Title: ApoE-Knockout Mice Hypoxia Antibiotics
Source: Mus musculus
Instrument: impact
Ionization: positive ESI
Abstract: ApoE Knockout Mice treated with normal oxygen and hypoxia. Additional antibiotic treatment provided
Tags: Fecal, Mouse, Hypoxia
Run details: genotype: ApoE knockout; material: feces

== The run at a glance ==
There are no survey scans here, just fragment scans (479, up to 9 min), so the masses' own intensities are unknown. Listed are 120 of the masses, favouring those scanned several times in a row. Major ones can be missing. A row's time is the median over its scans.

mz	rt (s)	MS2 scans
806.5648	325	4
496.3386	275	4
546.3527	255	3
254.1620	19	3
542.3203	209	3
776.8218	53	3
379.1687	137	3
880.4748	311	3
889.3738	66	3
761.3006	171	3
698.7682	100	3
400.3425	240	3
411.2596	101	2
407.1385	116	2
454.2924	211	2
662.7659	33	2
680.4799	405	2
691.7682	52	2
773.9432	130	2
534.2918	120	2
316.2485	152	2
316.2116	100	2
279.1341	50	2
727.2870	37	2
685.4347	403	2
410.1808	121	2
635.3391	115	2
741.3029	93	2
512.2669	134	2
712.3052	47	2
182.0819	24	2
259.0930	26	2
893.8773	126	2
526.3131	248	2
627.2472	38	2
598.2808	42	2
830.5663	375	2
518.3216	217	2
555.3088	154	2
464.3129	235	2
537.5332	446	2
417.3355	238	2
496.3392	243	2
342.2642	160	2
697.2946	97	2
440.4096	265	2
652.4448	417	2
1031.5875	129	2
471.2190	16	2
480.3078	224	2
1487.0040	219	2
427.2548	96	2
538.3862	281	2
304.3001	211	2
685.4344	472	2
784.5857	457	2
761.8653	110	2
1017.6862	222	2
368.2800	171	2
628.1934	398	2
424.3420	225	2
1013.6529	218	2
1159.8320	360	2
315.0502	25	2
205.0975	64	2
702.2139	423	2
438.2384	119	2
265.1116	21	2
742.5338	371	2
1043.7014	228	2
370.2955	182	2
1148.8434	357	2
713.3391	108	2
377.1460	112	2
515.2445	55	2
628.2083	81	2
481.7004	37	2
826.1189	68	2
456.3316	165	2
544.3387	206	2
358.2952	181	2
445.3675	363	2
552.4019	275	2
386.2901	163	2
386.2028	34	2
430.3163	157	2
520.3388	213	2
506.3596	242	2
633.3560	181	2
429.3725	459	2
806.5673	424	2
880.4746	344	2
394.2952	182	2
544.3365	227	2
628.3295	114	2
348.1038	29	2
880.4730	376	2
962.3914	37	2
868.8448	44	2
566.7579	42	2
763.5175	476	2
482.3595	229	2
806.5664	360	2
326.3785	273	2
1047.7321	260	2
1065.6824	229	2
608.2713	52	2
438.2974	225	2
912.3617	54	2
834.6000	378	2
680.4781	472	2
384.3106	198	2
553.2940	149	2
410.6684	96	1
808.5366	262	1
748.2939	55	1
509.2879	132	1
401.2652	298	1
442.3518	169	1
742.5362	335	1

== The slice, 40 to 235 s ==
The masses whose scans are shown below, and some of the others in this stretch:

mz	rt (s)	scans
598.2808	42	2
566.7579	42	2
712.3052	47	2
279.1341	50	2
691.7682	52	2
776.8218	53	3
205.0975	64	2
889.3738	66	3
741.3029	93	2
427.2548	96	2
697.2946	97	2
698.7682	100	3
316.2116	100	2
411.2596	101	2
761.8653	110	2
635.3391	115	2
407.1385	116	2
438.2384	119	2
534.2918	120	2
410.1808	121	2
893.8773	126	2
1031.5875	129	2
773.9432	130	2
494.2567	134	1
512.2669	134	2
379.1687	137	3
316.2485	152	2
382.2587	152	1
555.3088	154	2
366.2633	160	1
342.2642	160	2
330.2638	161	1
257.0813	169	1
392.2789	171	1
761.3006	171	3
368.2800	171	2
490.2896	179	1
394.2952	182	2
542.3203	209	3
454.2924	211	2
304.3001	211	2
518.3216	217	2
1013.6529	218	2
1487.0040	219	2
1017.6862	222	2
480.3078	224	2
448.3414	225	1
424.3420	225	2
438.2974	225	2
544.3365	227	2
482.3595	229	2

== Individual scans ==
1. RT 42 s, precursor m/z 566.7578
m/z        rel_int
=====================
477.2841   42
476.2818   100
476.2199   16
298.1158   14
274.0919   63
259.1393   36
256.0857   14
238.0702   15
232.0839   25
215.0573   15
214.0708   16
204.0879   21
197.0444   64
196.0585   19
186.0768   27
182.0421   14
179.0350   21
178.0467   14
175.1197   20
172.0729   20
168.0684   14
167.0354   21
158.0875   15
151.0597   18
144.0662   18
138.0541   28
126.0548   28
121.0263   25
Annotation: Fragments with one fitting formula: 144.0662 C6H10NO3+.

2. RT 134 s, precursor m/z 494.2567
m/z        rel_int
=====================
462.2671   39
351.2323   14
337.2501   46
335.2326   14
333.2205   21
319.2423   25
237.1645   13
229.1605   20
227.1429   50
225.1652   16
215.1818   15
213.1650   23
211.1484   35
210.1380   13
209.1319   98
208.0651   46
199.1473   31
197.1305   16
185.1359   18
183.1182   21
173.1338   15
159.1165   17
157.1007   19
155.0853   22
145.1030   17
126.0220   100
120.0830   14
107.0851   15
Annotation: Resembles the [M+H-2H2O]+ spectrum of Taurocholic acid (CC(CCC(O)=NCCS(=O)(=O)O)C1CCC2C3C(O)CC4CC(O)CCC4(C)C3CC(O)C12C, m/z 480.2778); the precursor differs by +O -H2. That gives C26H40NO6S+. The formula is firmer than the structure.
Peaks:
107.0851 C8H11+
126.0220 C2H8NO3S+
157.1007 C12H13+
159.1165 C12H15+
173.1338 C13H17+
183.1182 C14H15+
185.1359 C11H21S+
199.1473 C15H19+
208.0651 C7H14NO4S+
209.1319 C16H17+
211.1484 C16H19+
213.1650 C16H21+
225.1652 C17H21+
227.1429 C16H19O+
237.1645 C18H21+
319.2423 C24H31+
333.2205 C24H29O+
337.2501 C24H33O+
351.2323 C24H31O2+

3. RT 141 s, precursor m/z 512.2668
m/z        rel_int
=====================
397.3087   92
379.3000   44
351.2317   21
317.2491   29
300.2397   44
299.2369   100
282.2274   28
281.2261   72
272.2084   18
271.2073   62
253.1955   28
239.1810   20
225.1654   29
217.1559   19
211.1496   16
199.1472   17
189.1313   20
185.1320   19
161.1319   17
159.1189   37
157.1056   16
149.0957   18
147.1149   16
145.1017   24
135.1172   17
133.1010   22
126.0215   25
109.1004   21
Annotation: Likely formula C26H41NO7S ([M+H]+, ion C26H42NO7S+). A better scan would help confirm this.
Peaks:
109.1004 C8H13+
126.0215 C2H8NO3S+
133.1010 C10H13+
135.1172 C10H15+
145.1017 C11H13+
149.0957 C10H13O+
157.1056 C9H17S+
161.1319 C12H17+
185.1320 C14H17+
189.1313 C10H21OS+
199.1472 C15H19+
211.1496 C16H19+
225.1654 C17H21+
253.1955 C19H25+
281.2261 C21H29+
299.2369 C21H31O+
351.2317 C24H31O2+

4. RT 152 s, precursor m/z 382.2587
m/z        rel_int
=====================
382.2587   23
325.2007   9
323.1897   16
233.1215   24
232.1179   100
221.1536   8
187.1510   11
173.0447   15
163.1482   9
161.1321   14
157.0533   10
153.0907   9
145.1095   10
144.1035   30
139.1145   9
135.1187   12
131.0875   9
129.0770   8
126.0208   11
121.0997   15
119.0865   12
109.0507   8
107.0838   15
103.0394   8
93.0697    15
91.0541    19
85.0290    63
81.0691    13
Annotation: Level 3: CAR 14:3;O | C21H35NO5 | [M+H]+.
Peaks:
81.0691 C6H9+
85.0290 C4H5O2+
91.0541 C7H7+
93.0697 C7H9+
103.0394 C4H7O3+
109.0507 C3H9O4+
119.0865 C9H11+
144.1035 C7H14NO2+
153.0907 C9H13O2+
161.1321 C12H17+
163.1482 C12H19+
173.0447 C7H9O5+
221.1536 C14H21O2+
232.1179 C10H18NO5+
325.2007 C18H29O5+ (loss of C3H7N)
382.2587 precursor

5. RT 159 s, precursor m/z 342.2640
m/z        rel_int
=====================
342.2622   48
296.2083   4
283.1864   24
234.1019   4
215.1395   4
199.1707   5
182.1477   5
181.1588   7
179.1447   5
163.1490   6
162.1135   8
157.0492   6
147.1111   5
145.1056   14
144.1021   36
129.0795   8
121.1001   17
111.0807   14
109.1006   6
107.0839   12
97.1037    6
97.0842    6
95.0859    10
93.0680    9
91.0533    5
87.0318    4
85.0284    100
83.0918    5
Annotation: The ion is C19H36NO4+. Class: Fatty Acyls.
Peaks:
85.0284 C4H5O2+
91.0533 C7H7+
95.0859 C7H11+
109.1006 C8H13+
111.0807 C7H11O+
121.1001 C9H13+
144.1021 C7H14NO2+
157.0492 C7H9O4+
162.1135 C7H16NO3+
163.1490 C12H19+
179.1447 C12H19O+
181.1588 C12H21O+
199.1707 C12H23O2+
342.2622 precursor

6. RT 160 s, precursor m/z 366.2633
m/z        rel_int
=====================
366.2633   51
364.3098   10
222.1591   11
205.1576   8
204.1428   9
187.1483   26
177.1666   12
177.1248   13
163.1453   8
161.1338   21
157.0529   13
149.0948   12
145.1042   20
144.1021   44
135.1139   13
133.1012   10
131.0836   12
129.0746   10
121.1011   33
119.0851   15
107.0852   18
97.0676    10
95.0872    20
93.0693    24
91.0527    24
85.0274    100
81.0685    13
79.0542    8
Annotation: The ion is C21H36NO4+.
Peaks:
79.0542 C6H7+
85.0274 C4H5O2+
93.0693 C7H9+
107.0852 C8H11+
119.0851 C9H11+
121.1011 C9H13+
133.1012 C10H13+
144.1021 C7H14NO2+
161.1338 C12H17+
187.1483 C14H19+
205.1576 C14H21O+
366.2633 precursor

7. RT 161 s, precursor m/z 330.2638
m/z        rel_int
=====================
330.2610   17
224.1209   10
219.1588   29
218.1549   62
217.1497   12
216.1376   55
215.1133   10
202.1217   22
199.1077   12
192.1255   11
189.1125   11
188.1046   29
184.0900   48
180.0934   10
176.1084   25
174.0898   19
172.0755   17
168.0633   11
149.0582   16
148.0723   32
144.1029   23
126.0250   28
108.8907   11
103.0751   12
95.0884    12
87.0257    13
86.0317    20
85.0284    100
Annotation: Lipid: CAR 11:0 (C18H35NO4, [M+H]+).
Peaks:
85.0284 C4H5O2+
103.0751 C5H11O2+
144.1029 C7H14NO2+
176.1084 C11H14NO+
189.1125 C9H17O4+
330.2610 precursor

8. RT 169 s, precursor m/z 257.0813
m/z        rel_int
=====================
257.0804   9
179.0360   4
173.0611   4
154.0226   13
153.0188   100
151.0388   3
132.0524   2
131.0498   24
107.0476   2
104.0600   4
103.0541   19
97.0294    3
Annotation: [M+H]+ of Pinocembrin (C15H12O4); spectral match. O=C1CC(c2ccccc2)Oc2cc(O)cc(O)c21.
Peaks:
97.0294 C5H5O2+
103.0541 C8H7+
131.0498 C9H7O+
151.0388 C8H7O3+
153.0188 C7H5O4+
173.0611 C11H9O2+ (loss of C4H4O2)
257.0804 precursor

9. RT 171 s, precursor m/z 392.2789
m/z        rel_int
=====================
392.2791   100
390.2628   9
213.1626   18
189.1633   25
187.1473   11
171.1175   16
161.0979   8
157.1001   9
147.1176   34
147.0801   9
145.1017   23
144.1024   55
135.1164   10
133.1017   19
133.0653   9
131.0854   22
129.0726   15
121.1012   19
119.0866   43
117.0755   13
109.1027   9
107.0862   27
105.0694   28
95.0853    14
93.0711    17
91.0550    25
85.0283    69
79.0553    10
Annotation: The ion is C23H38NO4+.
Peaks:
79.0553 C6H7+
85.0283 C4H5O2+
91.0550 C7H7+
93.0711 C7H9+
95.0853 C7H11+
105.0694 C8H9+
107.0862 C8H11+
109.1027 C8H13+
119.0866 C9H11+
121.1012 C9H13+
131.0854 C10H11+
133.0653 C9H9O+
133.1017 C10H13+
135.1164 C10H15+
144.1024 C7H14NO2+
145.1017 C11H13+
147.0801 C10H11O+
147.1176 C11H15+
157.1001 C12H13+
171.1175 C13H15+
187.1473 C14H19+
189.1633 C14H21+
213.1626 C16H21+
392.2791 precursor

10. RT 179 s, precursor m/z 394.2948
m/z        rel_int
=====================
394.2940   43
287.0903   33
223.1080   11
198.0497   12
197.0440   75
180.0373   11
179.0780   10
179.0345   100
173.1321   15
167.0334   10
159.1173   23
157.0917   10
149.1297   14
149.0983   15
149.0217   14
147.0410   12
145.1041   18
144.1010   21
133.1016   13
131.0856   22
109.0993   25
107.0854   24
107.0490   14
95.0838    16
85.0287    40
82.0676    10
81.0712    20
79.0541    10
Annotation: Best ion formula, uncertain: C23H40NO4+.
Peaks:
79.0541 C6H7+
81.0712 C6H9+
85.0287 C4H5O2+
107.0490 C7H7O+
107.0854 C8H11+
131.0856 C10H11+
133.1016 C10H13+
144.1010 C7H14NO2+
159.1173 C12H15+
167.0334 C8H7O4+
173.1321 C13H17+
179.0345 C9H7O4+
394.2940 precursor

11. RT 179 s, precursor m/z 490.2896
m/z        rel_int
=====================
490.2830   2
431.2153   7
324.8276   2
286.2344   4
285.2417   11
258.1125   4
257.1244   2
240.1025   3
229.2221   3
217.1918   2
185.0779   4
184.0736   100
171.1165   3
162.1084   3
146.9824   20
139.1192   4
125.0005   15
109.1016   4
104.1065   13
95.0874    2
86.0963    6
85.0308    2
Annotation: The ion is C22H46NNaO7P+. Class: Glycerophospholipids.
Peaks:
86.0963 C5H12N+
104.1065 C5H14NO+
146.9824 C2H5NaO4P+
285.2417 C17H33O3+
431.2153 C19H37NaO7P+ (loss of C3H9N)

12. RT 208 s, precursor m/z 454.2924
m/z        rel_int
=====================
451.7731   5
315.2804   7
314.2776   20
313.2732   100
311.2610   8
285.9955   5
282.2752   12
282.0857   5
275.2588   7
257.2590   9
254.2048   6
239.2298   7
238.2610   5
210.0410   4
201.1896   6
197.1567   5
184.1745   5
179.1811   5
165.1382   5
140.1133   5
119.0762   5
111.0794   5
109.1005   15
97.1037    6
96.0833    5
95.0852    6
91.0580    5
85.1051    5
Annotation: LPE 16:0, C21H44NO7P, [M+H]+; lysophosphatidylethanolamine by its class-specific fragments.
Peaks:
95.0852 C7H11+
109.1005 C8H13+
111.0794 C7H11O+
179.1811 C13H23+
275.2588 C16H35O3+
311.2610 C19H35O3+
313.2732 C19H37O3+

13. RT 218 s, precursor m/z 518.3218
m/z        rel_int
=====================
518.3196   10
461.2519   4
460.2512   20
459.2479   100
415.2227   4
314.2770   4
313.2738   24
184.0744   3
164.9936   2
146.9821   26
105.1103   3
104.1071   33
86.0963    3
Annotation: Tentative: LPC 16:0 (C24H50NO7P, [M+Na]+). The spectrum gives chain length, not branching or attachment site.
Peaks:
86.0963 C5H12N+
104.1071 C5H14NO+
146.9821 C2H5NaO4P+
313.2738 C19H37O3+
415.2227 C19H37NaO6P+
459.2479 C21H41NaO7P+ (loss of C3H9N)
518.3196 precursor

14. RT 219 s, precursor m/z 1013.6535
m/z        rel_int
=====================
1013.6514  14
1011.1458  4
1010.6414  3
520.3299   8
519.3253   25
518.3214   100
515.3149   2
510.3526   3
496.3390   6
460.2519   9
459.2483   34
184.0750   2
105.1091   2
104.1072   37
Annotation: Elutes with scan 13, and the two masses fit one molecule, C24H50NO7P, as [M+Na]+ there and [2M+Na]+ here. The ion is then C48H100N2NaO14P2+.
Peaks:
104.1072 C5H14NO+
1013.6514 precursor

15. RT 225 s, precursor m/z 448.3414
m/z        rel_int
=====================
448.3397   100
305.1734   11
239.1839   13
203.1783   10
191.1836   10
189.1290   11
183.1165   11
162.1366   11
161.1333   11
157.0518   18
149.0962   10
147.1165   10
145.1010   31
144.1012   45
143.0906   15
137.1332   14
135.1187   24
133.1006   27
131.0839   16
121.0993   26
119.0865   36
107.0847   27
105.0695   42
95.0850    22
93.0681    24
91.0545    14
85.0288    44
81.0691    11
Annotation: The ion is C27H46NO4+.
Peaks:
81.0691 C6H9+
85.0288 C4H5O2+
91.0545 C7H7+
95.0850 C7H11+
105.0695 C8H9+
107.0847 C8H11+
119.0865 C9H11+
133.1006 C10H13+
137.1332 C10H17+
144.1012 C7H14NO2+
145.1010 C11H13+
147.1165 C11H15+
149.0962 C10H13O+
161.1333 C12H17+
183.1165 C14H15+
189.1290 C13H17O+
203.1783 C15H23+
305.1734 C18H25O4+
448.3397 precursor

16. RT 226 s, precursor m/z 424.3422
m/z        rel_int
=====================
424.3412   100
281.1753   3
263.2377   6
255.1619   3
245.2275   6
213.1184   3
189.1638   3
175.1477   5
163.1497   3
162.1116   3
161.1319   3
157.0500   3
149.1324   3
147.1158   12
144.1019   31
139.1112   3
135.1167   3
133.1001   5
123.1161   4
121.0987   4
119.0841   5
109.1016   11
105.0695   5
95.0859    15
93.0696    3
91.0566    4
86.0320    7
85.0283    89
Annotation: [M+H]+ of CAR 18:2, C25H45NO4 (rule-based lipid annotation).
Peaks:
85.0283 C4H5O2+
95.0859 C7H11+
105.0695 C8H9+
109.1016 C8H13+
123.1161 C9H15+
133.1001 C10H13+
144.1019 C7H14NO2+
147.1158 C11H15+
175.1477 C13H19+
245.2275 C18H29+
263.2377 C18H31O+
424.3412 precursor

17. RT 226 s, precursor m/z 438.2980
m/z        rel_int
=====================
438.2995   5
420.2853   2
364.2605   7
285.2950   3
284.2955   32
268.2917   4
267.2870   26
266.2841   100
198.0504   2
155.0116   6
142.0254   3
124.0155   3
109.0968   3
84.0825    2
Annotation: Likely formula C21H44NO6P ([M+H]+, ion C21H45NO6P+).
Peaks:
266.2841 C18H36N+
284.2955 C18H38NO+
364.2605 C18H39NO4P+ (loss of C3H6O2)
438.2995 precursor

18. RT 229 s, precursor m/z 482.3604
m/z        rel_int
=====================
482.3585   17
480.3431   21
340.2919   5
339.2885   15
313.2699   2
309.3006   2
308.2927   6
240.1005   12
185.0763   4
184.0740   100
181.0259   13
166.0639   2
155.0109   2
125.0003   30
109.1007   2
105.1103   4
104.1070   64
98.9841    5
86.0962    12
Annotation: [M+H]+ of C24H52NO6P. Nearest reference: LPC O-16:0; the fit is partial.
Peaks:
86.0962 C5H12N+
98.9841 H4O4P+
104.1070 C5H14NO+
125.0003 C2H6O4P+
184.0740 C5H15NO4P+
482.3585 precursor

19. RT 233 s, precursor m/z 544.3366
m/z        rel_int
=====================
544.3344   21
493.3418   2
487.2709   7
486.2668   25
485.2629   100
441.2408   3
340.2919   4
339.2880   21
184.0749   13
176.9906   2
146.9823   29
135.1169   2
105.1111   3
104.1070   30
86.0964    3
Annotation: Likely formula C26H52NO7P ([M+Na]+, ion C26H52NNaO7P+). Class: Glycerophospholipids.
Peaks:
104.1070 C5H14NO+
146.9823 C2H5NaO4P+
485.2629 C23H43NaO7P+ (loss of C3H9N)
544.3344 precursor

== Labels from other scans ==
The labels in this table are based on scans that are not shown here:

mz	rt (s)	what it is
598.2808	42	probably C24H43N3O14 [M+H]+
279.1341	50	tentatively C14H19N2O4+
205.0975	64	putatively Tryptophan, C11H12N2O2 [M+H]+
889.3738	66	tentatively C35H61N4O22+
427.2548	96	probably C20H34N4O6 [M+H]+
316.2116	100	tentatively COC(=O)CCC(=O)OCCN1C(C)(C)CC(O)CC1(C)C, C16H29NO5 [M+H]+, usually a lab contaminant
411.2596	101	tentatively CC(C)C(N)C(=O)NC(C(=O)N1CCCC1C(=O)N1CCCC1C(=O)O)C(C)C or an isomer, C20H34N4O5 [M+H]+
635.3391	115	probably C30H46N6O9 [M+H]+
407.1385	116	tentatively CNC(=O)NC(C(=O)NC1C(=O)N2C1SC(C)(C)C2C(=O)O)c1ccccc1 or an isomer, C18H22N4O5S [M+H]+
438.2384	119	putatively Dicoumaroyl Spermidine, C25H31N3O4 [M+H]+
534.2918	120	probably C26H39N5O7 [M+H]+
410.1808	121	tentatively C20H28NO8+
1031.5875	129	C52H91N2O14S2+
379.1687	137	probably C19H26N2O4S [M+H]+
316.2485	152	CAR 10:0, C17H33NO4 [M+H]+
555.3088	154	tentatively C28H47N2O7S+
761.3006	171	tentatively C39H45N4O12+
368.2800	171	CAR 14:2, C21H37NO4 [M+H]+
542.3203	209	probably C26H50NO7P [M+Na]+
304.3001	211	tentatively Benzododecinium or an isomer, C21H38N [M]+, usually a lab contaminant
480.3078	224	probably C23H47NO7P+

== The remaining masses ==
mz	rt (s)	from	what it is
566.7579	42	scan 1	unknown
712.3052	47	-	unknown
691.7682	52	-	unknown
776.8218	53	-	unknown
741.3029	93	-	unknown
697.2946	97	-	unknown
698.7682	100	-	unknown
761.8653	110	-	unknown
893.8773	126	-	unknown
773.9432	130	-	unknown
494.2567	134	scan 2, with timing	probably [M+H-H2O]+ of the molecule that gives 512.2669 (C26H41NO7S)
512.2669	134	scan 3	probably C26H41NO7S [M+H]+
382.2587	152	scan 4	CAR 14:3;O, C21H35NO5 [M+H]+
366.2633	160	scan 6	C21H36NO4+
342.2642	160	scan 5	C19H36NO4+
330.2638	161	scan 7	CAR 11:0, C18H35NO4 [M+H]+
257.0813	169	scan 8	putatively Pinocembrin, C15H12O4 [M+H]+
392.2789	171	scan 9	C23H38NO4+
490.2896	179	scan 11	C22H46NNaO7P+
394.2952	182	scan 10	tentatively C23H40NO4+
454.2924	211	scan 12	LPE 16:0, C21H44NO7P [M+H]+
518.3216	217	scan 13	tentatively LPC 16:0 or an isomer, C24H50NO7P [M+Na]+
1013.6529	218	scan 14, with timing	probably [2M+Na]+ of the molecule that gives 518.3216 (tentatively LPC 16:0 or an isomer)
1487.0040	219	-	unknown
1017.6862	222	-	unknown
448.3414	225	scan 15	C27H46NO4+
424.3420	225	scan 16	CAR 18:2, C25H45NO4 [M+H]+
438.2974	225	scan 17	probably C21H44NO6P [M+H]+
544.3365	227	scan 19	probably C26H52NO7P [M+Na]+
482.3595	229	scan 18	tentatively LPC O-16:0 or an isomer, C24H52NO6P [M+H]+

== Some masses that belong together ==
- At 134 s, 2 masses probably come from one molecule, C26H41NO7S: 512.2669 [M+H]+ and 494.2567 [M+H-H2O]+.
- At 217 s, 2 masses probably come from one molecule, tentatively LPC 16:0 or an isomer (C24H50NO7P): 518.3216 [M+Na]+ and 1013.6529 [2M+Na]+.